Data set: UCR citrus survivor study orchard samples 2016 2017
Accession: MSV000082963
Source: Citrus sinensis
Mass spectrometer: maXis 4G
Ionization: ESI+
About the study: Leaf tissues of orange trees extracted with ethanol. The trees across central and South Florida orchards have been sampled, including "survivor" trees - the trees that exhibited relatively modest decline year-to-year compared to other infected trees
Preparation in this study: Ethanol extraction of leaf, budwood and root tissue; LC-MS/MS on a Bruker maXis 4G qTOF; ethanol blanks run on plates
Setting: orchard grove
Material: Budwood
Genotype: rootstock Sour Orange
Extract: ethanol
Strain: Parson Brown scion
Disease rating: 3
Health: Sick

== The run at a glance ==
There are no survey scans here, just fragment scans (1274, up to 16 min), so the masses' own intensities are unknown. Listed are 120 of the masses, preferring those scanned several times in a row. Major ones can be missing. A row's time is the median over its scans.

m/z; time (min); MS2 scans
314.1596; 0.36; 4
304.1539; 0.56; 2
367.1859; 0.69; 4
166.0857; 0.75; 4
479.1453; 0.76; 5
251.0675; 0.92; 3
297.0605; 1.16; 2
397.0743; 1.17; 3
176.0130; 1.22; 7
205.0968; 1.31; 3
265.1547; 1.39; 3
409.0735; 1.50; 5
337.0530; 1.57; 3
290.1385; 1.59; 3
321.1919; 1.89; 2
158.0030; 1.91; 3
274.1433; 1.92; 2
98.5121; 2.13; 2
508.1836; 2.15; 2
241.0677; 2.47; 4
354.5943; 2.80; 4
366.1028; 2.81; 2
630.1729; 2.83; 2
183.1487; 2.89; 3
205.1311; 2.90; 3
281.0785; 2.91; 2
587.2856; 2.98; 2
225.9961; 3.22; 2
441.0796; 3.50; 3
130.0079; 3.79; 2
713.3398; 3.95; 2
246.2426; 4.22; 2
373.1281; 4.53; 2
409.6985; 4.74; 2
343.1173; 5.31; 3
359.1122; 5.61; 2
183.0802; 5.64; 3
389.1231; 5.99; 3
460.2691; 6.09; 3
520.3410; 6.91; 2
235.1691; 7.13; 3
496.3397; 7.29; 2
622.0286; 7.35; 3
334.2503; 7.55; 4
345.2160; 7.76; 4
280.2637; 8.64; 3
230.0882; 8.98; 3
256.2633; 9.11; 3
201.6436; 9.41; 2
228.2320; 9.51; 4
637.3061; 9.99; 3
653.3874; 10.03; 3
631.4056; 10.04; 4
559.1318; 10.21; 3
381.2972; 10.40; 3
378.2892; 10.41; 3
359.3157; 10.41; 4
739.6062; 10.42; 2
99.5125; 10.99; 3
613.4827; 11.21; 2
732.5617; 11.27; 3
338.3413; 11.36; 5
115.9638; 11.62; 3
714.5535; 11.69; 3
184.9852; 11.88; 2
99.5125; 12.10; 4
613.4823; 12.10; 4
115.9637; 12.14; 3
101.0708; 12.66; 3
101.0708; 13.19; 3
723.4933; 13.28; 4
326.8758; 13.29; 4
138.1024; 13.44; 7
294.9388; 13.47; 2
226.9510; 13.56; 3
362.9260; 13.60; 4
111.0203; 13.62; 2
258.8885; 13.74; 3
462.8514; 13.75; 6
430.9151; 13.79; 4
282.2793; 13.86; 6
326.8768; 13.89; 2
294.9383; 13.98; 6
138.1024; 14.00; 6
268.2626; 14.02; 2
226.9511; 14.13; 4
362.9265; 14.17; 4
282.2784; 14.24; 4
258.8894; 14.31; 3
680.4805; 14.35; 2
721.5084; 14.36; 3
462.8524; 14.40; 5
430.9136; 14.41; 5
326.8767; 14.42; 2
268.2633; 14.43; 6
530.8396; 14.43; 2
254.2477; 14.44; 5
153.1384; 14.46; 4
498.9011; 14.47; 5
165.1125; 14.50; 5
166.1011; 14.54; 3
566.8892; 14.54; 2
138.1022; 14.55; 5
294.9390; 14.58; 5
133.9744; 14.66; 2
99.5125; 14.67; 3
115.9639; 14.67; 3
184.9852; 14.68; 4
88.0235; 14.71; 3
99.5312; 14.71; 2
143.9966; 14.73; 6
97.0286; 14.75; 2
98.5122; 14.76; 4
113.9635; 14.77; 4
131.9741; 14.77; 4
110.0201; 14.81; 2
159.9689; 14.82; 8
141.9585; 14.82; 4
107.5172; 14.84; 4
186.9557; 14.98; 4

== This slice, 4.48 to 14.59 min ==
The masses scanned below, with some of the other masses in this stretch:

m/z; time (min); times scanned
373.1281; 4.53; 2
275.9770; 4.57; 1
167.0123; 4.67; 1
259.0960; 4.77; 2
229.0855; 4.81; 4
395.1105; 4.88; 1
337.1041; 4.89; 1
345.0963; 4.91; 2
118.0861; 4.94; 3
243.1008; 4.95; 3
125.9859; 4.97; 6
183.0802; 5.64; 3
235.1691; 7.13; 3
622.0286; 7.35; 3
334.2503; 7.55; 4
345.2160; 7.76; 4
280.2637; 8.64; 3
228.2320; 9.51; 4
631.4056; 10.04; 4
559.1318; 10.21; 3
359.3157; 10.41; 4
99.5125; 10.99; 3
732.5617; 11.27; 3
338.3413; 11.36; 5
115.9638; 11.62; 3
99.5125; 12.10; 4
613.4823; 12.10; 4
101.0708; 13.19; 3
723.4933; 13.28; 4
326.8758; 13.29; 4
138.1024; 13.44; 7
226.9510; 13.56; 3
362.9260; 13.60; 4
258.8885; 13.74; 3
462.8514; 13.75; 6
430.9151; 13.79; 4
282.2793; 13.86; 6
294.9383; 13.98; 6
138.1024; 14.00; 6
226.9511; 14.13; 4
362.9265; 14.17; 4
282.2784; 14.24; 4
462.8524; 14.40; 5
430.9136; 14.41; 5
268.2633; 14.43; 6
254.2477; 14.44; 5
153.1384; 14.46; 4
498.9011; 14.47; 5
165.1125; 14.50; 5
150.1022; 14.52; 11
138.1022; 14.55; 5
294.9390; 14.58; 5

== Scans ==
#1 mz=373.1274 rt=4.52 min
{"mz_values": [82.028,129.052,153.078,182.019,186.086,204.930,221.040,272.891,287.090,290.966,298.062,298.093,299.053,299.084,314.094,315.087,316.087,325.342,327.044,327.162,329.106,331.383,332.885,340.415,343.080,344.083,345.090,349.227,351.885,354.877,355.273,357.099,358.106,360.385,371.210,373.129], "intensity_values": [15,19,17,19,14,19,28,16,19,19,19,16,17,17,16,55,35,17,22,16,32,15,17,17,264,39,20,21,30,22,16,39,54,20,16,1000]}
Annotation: Ion C20H21O7+, likely [M+H]+ of C20H20O7; structure open. (p = 0.83). Likely class: Flavonoids.
Annotated peaks: 287.090: C16H15O5+ (C4H6O2 lost) | 299.053: C16H11O6+ (C4H10O lost) | 315.087: C17H15O6+ (C3H6O lost) | 343.080: C18H15O7+ (C2H6 lost) | 357.099: C19H17O7+ (CH4 lost) | 373.129: C20H21O7+ precursor

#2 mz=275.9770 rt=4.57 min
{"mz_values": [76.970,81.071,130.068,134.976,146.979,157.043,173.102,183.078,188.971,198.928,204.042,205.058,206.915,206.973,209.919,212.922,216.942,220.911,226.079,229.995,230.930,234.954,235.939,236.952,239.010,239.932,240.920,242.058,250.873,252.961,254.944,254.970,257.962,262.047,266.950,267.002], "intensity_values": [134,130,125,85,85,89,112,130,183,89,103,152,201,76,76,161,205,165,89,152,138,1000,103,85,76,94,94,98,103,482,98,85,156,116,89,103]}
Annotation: Formula: undetermined. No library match.

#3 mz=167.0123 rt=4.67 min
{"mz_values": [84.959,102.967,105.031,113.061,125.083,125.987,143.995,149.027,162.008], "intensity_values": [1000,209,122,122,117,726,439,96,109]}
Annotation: Likely inorganic or metal-containing ion. (p = 0.80)

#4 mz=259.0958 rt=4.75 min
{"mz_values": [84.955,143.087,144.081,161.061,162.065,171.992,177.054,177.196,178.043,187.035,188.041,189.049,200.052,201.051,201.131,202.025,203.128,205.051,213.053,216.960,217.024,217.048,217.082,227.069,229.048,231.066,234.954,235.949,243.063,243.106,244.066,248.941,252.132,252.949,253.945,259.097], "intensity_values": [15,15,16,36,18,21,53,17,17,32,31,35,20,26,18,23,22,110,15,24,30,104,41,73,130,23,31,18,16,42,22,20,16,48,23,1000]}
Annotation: Ion formula C15H15O4+; adduct and structure open.

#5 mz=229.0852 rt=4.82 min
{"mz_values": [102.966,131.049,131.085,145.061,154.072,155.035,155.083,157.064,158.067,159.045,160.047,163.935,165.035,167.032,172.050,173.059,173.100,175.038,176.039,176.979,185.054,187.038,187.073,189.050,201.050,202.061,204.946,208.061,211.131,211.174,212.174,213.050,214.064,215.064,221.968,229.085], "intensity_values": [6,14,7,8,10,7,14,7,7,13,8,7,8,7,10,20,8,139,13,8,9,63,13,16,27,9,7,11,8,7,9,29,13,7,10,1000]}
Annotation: Ion C14H13O3+, likely [M+H]+ of C14H12O3; structure open. This scan alone may not settle the call. (p = 0.91).
Annotated peaks: 131.049: C9H7O+ (C5H6O2 lost) | 131.085: C10H11+ (C4H2O3 lost) | 157.064: C11H9O+ (C3H4O2 lost) | 159.045: C10H7O2+ (C4H6O lost) | 173.059: C11H9O2+ (C3H4O lost) | 175.038: C10H7O3+ (C4H6 lost) | 187.038: C11H7O3+ (C3H6 lost) | 229.085: C14H13O3+ precursor
Candidates for C14H12O3 [M+H]+, with the chance of each: Seselin, CC1(C)C=Cc2c(ccc3ccc(=O)oc23)O1 (0.17) | Xanthyletin, CC1(C)C=Cc2cc3ccc(=O)oc3cc2O1 (0.10) | none of these (0.73)

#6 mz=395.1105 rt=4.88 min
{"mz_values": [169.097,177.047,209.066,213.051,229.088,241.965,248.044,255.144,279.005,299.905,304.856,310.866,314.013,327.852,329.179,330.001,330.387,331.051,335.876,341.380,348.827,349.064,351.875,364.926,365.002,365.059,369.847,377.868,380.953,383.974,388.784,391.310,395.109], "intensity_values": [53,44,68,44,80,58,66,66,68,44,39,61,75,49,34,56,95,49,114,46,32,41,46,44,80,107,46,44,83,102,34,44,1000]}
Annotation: Best ion formula, uncertain: C20H20NaO7+.

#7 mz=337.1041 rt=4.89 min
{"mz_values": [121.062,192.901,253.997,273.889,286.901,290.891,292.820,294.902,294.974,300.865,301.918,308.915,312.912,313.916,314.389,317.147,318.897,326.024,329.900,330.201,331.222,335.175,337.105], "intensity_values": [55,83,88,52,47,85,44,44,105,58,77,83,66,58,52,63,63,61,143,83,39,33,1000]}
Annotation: Ion formula C18H18NaO5+; adduct and structure open. Another ion of the same compound would help confirm this.

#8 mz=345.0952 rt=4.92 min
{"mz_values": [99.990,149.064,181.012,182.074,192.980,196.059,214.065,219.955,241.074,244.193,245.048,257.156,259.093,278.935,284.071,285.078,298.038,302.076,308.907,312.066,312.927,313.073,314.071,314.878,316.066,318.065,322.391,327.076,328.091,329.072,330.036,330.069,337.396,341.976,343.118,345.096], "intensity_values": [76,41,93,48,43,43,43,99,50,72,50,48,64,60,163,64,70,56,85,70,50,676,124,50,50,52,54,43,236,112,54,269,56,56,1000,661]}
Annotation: Ion formula C18H17O7+; adduct and structure open. This scan alone may not settle the call.

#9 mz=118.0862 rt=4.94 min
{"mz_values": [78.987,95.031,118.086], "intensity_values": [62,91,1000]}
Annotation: Ion formula C5H12NO2+; adduct and structure open. This scan alone may not settle the call.

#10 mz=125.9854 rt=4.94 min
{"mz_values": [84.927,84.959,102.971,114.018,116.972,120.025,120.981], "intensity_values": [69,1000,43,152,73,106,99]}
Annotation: Probably not a sample metabolite as such: calcium adduct ion, CaC3H4NO2+. (p = 0.89)

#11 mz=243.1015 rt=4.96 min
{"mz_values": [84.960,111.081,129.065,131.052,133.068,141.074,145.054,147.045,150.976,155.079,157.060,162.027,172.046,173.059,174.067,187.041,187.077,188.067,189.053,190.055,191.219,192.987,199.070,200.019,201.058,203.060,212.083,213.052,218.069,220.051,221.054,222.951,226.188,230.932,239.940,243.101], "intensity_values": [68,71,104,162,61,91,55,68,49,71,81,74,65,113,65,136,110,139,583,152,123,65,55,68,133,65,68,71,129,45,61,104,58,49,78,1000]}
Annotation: Ion formula C15H15O3+; adduct and structure open.

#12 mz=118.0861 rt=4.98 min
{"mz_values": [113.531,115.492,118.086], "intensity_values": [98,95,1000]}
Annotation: Best ion formula, uncertain: C5H12NO2+. This scan alone may not settle the call.

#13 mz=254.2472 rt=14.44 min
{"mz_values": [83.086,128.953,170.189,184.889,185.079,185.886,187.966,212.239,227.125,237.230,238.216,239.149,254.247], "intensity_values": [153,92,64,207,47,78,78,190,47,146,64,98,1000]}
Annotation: Ion formula C16H32NO+; adduct and structure open. This scan alone may not settle the call.

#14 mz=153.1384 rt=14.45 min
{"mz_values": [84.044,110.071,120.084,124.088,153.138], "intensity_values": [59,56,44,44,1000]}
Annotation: Ion formula C9H17N2+; adduct and structure open. This scan alone may not settle the call.

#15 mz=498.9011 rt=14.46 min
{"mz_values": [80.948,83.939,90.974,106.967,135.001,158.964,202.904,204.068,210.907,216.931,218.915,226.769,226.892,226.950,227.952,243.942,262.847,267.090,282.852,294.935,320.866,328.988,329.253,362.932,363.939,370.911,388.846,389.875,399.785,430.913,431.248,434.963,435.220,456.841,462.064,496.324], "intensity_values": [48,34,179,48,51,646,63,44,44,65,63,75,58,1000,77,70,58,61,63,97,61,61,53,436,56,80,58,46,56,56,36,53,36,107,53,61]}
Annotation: Likely salt cluster ion. (p = 0.80)

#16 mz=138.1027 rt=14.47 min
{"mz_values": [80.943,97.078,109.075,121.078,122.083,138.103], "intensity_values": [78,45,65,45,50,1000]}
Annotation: Ion formula C7H12N3+; adduct and structure open.

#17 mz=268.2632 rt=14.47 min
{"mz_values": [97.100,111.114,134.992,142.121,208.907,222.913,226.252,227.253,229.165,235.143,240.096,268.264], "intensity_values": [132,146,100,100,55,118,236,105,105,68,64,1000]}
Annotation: Best ion formula, uncertain: C17H34NO+.

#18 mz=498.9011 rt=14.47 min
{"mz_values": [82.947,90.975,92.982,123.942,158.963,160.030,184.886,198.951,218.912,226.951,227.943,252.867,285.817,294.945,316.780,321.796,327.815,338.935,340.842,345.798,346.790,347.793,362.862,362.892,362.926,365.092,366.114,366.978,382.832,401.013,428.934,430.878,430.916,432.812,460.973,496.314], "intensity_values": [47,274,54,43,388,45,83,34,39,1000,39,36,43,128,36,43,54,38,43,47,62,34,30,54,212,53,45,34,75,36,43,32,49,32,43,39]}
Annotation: Likely salt cluster ion. (p = 0.80)

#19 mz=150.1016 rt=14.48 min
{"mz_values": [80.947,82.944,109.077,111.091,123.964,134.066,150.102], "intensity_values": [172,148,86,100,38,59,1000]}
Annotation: Best ion formula, uncertain: C8H12N3+. This scan alone may not settle the call.

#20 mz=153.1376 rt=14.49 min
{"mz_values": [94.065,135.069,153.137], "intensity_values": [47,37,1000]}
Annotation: Best ion formula, uncertain: C9H17N2+. This scan alone may not settle the call. (p = 0.84).
Annotated peaks: 94.065: C6H8N+ (C3H9N lost) | 153.137: C9H17N2+ precursor

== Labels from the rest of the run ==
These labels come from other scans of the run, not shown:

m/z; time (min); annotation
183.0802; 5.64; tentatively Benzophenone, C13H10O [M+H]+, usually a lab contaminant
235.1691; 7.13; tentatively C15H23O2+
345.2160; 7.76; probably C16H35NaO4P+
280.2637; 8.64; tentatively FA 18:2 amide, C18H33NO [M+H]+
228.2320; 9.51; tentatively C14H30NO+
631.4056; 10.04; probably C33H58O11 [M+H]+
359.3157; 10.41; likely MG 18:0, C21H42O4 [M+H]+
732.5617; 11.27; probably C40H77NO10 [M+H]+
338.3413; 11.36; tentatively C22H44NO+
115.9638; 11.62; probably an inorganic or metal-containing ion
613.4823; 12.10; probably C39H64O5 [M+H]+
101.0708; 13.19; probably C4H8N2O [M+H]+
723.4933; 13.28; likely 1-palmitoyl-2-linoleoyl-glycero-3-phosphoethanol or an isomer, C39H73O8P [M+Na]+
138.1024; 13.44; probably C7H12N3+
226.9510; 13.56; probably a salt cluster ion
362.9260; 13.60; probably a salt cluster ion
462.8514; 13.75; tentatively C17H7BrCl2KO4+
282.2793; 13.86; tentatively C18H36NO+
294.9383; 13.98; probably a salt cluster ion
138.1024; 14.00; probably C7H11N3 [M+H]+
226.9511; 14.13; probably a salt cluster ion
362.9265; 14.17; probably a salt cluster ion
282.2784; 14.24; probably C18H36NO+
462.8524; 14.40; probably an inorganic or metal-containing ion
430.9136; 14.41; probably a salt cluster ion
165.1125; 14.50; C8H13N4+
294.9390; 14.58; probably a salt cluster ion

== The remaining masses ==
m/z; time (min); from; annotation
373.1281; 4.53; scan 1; probably C20H20O7 [M+H]+
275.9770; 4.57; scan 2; no label
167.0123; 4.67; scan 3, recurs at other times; probably an inorganic or metal-containing ion (perhaps background, or a peak's tail)
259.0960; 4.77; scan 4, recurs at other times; probably C15H15O4+ (perhaps background, or a peak's tail)
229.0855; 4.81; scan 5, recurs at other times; probably C14H12O3 [M+H]+ (perhaps background, or a peak's tail)
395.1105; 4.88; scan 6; tentatively C20H20NaO7+
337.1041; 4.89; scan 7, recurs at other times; probably C18H18NaO5+ (perhaps background, or a peak's tail)
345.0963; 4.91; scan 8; probably C18H17O7+
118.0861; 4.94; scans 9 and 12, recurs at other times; probably C5H12NO2+ (perhaps background, or a peak's tail)
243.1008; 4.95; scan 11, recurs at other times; probably C15H15O3+ (perhaps background, or a peak's tail)
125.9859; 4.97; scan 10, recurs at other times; probably a calcium adduct ion (perhaps background, or a peak's tail)
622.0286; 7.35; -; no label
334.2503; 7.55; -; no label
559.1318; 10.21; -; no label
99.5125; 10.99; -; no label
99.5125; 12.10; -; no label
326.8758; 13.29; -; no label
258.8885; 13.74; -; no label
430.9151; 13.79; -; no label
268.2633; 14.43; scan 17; tentatively C17H34NO+
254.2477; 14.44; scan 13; probably C16H32NO+
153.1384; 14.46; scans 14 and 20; probably C9H17N2+
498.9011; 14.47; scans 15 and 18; probably a salt cluster ion
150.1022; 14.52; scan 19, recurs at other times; tentatively C8H12N3+ (perhaps background, or a peak's tail)
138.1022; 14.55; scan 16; probably C7H12N3+